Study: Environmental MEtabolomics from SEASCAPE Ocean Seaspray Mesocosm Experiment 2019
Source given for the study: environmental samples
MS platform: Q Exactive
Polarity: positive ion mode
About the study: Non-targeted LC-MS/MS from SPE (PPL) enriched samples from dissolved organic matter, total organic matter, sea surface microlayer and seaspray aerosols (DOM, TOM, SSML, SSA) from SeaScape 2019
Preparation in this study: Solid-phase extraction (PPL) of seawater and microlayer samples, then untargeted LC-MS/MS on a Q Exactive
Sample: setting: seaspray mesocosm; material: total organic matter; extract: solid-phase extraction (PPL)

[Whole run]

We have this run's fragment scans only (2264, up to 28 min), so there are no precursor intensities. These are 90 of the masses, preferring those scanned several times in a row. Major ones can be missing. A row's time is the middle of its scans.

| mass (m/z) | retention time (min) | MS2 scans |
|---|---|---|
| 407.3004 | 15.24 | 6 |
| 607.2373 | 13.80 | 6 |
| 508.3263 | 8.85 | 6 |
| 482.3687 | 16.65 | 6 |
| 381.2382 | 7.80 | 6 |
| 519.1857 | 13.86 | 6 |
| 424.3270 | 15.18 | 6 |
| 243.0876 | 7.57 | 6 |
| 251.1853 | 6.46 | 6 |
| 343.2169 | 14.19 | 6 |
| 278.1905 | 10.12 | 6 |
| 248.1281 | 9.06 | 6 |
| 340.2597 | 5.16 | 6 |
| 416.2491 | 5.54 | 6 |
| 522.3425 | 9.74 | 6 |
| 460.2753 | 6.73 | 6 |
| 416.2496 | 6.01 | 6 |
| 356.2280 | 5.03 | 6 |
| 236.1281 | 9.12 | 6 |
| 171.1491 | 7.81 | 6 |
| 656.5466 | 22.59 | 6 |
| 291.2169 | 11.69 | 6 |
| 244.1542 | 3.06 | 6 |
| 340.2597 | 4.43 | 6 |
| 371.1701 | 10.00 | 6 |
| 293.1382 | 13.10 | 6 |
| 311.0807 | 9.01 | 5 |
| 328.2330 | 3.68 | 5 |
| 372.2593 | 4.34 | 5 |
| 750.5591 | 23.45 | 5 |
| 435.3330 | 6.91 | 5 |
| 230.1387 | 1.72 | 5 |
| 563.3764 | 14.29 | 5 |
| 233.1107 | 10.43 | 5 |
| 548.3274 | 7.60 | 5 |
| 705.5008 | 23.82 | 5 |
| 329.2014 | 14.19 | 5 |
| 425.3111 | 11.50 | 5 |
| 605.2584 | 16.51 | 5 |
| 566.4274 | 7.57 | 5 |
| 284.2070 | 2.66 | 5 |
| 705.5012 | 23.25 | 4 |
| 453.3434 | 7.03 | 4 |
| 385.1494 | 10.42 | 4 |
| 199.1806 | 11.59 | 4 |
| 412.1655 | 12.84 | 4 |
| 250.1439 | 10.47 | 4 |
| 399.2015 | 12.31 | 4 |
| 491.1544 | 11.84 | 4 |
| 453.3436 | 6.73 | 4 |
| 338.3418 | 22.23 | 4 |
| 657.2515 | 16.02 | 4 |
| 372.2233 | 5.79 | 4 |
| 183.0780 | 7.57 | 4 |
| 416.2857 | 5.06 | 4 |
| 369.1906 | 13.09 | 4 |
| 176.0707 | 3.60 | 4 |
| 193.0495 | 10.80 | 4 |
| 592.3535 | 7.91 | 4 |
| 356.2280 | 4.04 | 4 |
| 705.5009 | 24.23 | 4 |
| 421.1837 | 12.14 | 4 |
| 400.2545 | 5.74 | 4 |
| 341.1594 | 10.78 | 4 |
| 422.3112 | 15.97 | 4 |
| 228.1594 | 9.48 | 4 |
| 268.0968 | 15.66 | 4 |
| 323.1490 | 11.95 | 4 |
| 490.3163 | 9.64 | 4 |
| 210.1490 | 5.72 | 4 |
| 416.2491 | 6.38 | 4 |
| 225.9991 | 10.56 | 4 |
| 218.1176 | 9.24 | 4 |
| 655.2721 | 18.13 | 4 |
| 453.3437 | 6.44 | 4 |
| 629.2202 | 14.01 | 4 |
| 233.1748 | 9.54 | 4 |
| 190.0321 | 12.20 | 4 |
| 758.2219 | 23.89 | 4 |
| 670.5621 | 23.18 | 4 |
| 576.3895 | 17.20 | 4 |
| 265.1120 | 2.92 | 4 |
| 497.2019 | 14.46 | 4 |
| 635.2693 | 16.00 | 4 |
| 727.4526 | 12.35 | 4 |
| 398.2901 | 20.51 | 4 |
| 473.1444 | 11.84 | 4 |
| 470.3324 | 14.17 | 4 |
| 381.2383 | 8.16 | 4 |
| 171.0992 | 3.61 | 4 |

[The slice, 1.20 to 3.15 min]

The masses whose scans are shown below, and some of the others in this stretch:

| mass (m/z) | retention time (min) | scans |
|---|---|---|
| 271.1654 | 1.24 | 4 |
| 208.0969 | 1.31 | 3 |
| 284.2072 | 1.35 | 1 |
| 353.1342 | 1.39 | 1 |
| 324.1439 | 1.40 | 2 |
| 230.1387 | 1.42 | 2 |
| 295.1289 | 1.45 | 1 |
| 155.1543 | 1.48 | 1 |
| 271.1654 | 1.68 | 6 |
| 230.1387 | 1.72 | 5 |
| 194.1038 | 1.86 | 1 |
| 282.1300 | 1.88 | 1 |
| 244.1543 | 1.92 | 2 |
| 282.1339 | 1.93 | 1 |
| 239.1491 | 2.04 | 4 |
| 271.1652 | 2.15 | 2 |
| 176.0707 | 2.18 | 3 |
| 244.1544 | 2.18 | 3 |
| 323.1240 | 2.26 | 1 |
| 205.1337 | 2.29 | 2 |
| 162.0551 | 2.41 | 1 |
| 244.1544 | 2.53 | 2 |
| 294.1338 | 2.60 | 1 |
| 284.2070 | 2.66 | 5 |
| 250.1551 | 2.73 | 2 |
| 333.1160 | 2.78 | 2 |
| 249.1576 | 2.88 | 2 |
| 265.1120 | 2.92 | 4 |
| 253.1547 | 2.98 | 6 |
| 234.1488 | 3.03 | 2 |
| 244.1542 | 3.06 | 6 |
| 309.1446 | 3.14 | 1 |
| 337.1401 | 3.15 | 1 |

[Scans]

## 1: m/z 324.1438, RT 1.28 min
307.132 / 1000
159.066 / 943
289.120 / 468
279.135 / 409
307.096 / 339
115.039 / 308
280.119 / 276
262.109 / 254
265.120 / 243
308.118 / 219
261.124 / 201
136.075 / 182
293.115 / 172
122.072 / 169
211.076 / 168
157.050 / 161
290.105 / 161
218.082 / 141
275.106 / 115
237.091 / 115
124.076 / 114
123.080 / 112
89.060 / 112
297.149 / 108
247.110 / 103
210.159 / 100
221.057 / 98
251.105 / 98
Ion formula probably C16H22NO6+. The call may need more than this one scan. Much of the strong signal is not assigned to this ion.

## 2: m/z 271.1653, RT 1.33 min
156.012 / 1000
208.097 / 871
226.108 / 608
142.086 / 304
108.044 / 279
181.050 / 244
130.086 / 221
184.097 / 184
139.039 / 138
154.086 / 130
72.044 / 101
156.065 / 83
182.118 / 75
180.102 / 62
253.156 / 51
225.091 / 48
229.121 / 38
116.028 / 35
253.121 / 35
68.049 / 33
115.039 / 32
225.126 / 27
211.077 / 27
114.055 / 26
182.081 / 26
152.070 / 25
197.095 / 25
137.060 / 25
Ion C13H23N2O4+, likely [M+H]+ of C13H22N2O4; structure open. A better scan would help confirm this.
Annotated peaks: 72.044 C3H6NO+; 108.044 C6H6NO+; 130.086 C6H12NO2+; 139.039 C7H7O3+; 142.086 C7H12NO2+; 154.086 C8H12NO2+; 156.065 C7H10NO3+; 180.102 C10H14NO2+; 182.118 C10H16NO2+; 184.097 C9H14NO3+; 208.097 C11H14NO3+; 226.108 C11H16NO4+; 253.156 C13H21N2O3+

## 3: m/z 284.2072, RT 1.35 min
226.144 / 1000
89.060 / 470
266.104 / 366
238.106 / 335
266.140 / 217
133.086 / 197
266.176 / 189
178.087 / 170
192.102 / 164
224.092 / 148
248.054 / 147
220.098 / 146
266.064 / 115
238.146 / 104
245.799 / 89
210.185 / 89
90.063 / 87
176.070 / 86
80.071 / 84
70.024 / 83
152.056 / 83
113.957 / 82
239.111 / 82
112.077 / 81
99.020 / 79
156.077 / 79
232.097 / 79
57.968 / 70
The ion is C12H30NO6+. A better scan would help confirm this.

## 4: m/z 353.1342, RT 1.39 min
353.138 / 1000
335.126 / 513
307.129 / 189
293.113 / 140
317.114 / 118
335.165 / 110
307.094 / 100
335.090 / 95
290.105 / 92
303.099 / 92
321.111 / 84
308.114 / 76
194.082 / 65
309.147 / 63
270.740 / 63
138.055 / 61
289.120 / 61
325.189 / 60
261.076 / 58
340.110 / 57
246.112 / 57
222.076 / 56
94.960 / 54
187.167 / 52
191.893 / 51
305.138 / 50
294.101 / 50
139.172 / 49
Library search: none. Formula: undetermined. Precursor loses 2 H2O to 317.114, CH2O2 to 307.129, C2H4O2 to 293.113. By mass alone: 138.055 C7H8NO2+.

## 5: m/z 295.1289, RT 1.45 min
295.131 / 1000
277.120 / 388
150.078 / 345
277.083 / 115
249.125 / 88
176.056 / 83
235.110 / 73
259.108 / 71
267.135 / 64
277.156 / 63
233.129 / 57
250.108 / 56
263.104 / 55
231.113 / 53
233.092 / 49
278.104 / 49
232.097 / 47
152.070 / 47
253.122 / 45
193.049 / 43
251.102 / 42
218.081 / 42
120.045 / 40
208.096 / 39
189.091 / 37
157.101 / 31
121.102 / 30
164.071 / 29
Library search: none. Formula: undetermined. Precursor loses CO to 267.135, 2 H2O to 259.108, CH3NO to 250.108, CH2O2 + H2O to 231.113. By mass alone: 157.101 C12H13+, 152.070 C8H10NO2+, 150.078 C6H8N5+.

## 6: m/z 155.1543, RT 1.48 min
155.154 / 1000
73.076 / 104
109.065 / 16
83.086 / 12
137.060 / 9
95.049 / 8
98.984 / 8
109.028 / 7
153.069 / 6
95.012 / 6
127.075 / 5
Ion C9H19N2+, likely [M+H]+ of C9H18N2; structure open.
Chance of each structure for C9H18N2 [M+H]+: N'-cyclohexyl-N,N-dimethylmethanimidamide, CN(C)C=NC1CCCCC1 (0.07); N'-cyclohexylpropanimidamide, CCC(N)=NC1CCCCC1 (0.03); none of these (0.90)
Annotated peaks: 73.076 C3H9N2+; 83.086 C6H11+; 155.154 precursor

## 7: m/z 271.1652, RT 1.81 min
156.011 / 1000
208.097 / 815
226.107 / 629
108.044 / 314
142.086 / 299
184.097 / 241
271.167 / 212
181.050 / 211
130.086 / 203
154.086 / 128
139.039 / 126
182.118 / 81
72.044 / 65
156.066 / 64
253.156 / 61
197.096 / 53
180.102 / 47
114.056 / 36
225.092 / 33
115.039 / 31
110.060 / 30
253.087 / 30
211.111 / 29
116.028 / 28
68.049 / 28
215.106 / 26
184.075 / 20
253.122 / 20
Ion C13H23N2O4+, likely [M+H]+ of C13H22N2O4; structure open. A better scan would help confirm this.
Annotated peaks: 72.044 C3H6NO+; 108.044 C6H6NO+; 130.086 C6H12NO2+; 139.039 C7H7O3+; 142.086 C7H12NO2+; 154.086 C8H12NO2+; 156.066 C7H10NO3+; 180.102 C10H14NO2+; 182.118 C10H16NO2+; 184.097 C9H14NO3+; 208.097 C11H14NO3+; 226.107 C11H16NO4+; 271.167 precursor

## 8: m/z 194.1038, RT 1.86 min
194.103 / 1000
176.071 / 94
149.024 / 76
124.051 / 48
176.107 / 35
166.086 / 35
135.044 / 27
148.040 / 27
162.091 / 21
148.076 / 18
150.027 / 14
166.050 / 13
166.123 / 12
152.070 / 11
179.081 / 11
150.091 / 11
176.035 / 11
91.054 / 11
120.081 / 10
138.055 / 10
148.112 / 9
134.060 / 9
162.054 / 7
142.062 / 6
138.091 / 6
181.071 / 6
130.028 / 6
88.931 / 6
Ion formula probably C8H12N5O+.

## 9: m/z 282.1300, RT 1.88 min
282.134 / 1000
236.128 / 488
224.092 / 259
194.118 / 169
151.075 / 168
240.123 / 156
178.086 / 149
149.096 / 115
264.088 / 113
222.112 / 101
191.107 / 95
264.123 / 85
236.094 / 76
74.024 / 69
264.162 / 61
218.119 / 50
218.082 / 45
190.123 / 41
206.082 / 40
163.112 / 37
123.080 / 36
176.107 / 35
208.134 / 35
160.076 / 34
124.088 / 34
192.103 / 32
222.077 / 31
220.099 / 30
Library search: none. Formula: undetermined. By mass alone: 74.024 C2H4NO2+.

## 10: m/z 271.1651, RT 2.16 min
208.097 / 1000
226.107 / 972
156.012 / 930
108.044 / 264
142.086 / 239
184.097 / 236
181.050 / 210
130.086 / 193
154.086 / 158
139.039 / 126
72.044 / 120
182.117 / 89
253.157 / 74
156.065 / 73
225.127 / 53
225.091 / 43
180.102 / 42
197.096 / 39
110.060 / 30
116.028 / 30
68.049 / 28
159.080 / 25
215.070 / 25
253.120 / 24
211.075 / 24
Ion formula probably C13H23N2O4+. A better scan would help confirm this.
Annotated peaks: 72.044 C3H6NO+; 108.044 C6H6NO+; 130.086 C6H12NO2+; 139.039 C7H7O3+; 142.086 C7H12NO2+; 154.086 C8H12NO2+; 156.065 C7H10NO3+; 180.102 C10H14NO2+; 182.117 C10H16NO2+; 184.097 C9H14NO3+; 208.097 C11H14NO3+; 226.107 C11H16NO4+

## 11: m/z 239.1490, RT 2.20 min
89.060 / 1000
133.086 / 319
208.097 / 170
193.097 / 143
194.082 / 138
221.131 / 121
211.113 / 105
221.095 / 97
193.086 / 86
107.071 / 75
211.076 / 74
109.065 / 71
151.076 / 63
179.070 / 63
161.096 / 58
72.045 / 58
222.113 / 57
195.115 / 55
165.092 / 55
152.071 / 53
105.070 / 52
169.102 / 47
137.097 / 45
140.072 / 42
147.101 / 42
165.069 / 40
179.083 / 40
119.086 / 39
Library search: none. Candidate ion formulas, none certain: C10H23O6+ 0.08. By mass alone: 152.071 C8H10NO2+, 133.086 C6H13O3+, 89.060 C4H9O2+, 72.045 C3H6NO+. Often a marker: 133.086 (polyethylene glycol unit), 89.060 (polyethylene glycol unit); isomers are possible.

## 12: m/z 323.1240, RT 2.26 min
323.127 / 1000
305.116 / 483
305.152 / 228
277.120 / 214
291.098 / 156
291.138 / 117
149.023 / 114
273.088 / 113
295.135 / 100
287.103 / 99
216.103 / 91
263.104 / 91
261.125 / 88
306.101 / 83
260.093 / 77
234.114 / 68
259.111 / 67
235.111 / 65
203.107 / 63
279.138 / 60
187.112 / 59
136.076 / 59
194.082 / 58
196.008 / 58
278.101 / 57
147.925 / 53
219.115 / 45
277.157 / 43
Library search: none. Formula: undetermined. Precursor loses CH4O to 291.098, 2 H2O to 287.103, CH2O2 to 277.120, C2H4O2 to 263.104. By mass alone: 136.076 C8H10NO+.

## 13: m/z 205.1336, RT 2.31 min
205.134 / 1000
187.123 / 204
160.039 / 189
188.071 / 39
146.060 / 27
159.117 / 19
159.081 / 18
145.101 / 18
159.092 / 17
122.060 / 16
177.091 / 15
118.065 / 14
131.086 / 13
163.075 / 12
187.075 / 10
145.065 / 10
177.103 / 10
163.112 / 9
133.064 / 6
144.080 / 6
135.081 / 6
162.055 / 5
Ion formula probably C12H17N2O+.
Annotated peaks: 118.065 C8H8N+; 122.060 C7H8NO+; 131.086 C10H11+; 145.065 C10H9O+; 145.101 C11H13+; 146.060 C9H8NO+; 159.081 C11H11O+; 159.092 C10H11N2+; 163.112 C11H15O+; 177.103 C10H13N2O+; 187.123 C12H15N2+; 205.134 precursor

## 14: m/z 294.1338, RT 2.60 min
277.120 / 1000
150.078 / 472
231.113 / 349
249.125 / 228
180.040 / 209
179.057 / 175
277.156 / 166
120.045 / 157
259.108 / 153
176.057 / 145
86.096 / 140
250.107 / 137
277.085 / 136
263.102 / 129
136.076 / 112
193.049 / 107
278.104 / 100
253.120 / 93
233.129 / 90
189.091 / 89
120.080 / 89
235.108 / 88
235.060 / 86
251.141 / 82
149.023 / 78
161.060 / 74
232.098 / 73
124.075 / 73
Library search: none. Formula: undetermined. By mass alone: 150.078 C6H8N5+, 136.076 C8H10NO+, 124.075 C7H10NO+, 120.080 C8H10N+, 86.096 C5H12N+.

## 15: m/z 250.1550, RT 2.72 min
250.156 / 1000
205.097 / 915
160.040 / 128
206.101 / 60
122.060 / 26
Ion formula probably C13H20N3O2+.
Annotated peaks: 205.097 C11H13N2O2+; 250.156 precursor

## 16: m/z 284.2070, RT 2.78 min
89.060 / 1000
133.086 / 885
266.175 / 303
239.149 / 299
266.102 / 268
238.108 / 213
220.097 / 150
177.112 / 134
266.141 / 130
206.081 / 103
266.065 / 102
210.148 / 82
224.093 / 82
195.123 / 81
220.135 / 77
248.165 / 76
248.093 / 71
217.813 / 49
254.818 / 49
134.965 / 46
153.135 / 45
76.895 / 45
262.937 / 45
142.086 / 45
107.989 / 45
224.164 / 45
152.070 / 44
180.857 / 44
Ion C12H30NO6+, likely [M+NH4]+ of C12H26O6; structure open. Class: Organooxygen compounds.
Chance of each structure for C12H26O6 [M+NH4]+: 3,6,9,12,15-Pentaoxaheptadecan-1-ol, CCOCCOCCOCCOCCOCCO (0.41); none of these (0.59)
Annotated peaks: 89.060 C4H9O2+; 133.086 C6H13O3+; 195.123 C8H19O5+; 239.149 C10H23O6+

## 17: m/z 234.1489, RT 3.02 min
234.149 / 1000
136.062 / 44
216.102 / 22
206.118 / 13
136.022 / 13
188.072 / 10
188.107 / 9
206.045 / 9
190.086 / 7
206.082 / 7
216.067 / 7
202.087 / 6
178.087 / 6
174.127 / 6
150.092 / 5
The ion is C14H20NO2+. A better scan would help confirm this.

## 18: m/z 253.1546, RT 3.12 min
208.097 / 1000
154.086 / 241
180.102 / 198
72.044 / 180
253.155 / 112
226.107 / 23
Ion C13H21N2O3+, likely [M+H]+ of C13H20N2O3; structure open.
Chance of each structure for C13H20N2O3 [M+H]+: COc1ccc(OC(=O)N(C)C)c(CN(C)C)c1 (0.06); COc1ccc(CN(C)C)c(OC(=O)N(C)C)c1 (0.04); none of these (0.90)
Annotated peaks: 72.044 C3H6NO+; 154.086 C8H12NO2+; 180.102 C10H14NO2+; 208.097 C11H14NO3+; 253.155 precursor

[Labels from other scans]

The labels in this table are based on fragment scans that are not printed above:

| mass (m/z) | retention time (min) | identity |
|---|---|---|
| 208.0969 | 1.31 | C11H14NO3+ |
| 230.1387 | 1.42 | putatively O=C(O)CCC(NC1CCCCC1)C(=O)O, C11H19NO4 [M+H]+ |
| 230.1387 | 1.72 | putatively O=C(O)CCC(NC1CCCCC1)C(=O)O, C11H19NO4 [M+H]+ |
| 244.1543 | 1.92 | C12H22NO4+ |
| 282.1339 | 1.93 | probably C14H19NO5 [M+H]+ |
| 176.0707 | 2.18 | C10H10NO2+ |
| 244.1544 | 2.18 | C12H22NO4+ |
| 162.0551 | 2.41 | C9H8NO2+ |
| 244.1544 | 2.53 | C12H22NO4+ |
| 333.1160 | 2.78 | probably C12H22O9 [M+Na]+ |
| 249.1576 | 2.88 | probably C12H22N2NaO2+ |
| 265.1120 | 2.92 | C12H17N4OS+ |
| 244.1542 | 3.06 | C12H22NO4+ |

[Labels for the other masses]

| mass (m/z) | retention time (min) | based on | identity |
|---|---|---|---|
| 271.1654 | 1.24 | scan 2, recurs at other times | probably C13H22N2O4 [M+H]+ (perhaps background, or a peak's tail) |
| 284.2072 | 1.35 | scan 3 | probably C12H30NO6+ |
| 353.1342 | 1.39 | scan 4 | no label |
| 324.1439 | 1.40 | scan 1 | tentatively C16H22NO6+ (the spectrum may be mixed) |
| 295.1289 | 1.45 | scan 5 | no label |
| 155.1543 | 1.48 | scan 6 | probably C9H18N2 [M+H]+ |
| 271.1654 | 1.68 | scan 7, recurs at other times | probably C13H22N2O4 [M+H]+ (perhaps background, or a peak's tail) |
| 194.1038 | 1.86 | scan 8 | tentatively C8H12N5O+ |
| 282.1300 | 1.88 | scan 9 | no label |
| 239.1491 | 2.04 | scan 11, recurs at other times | no label (perhaps background, or a peak's tail) |
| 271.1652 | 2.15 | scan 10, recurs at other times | tentatively C13H23N2O4+ (perhaps background, or a peak's tail) |
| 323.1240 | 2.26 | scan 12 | no label |
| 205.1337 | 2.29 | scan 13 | tentatively C12H17N2O+ |
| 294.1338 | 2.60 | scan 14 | no label |
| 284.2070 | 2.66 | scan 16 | probably C12H26O6 [M+NH4]+ |
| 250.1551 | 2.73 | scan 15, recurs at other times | tentatively C13H20N3O2+ (perhaps background, or a peak's tail) |
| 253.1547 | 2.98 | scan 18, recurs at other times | probably C13H20N2O3 [M+H]+ (perhaps background, or a peak's tail) |
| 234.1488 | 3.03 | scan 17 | probably C14H20NO2+ |
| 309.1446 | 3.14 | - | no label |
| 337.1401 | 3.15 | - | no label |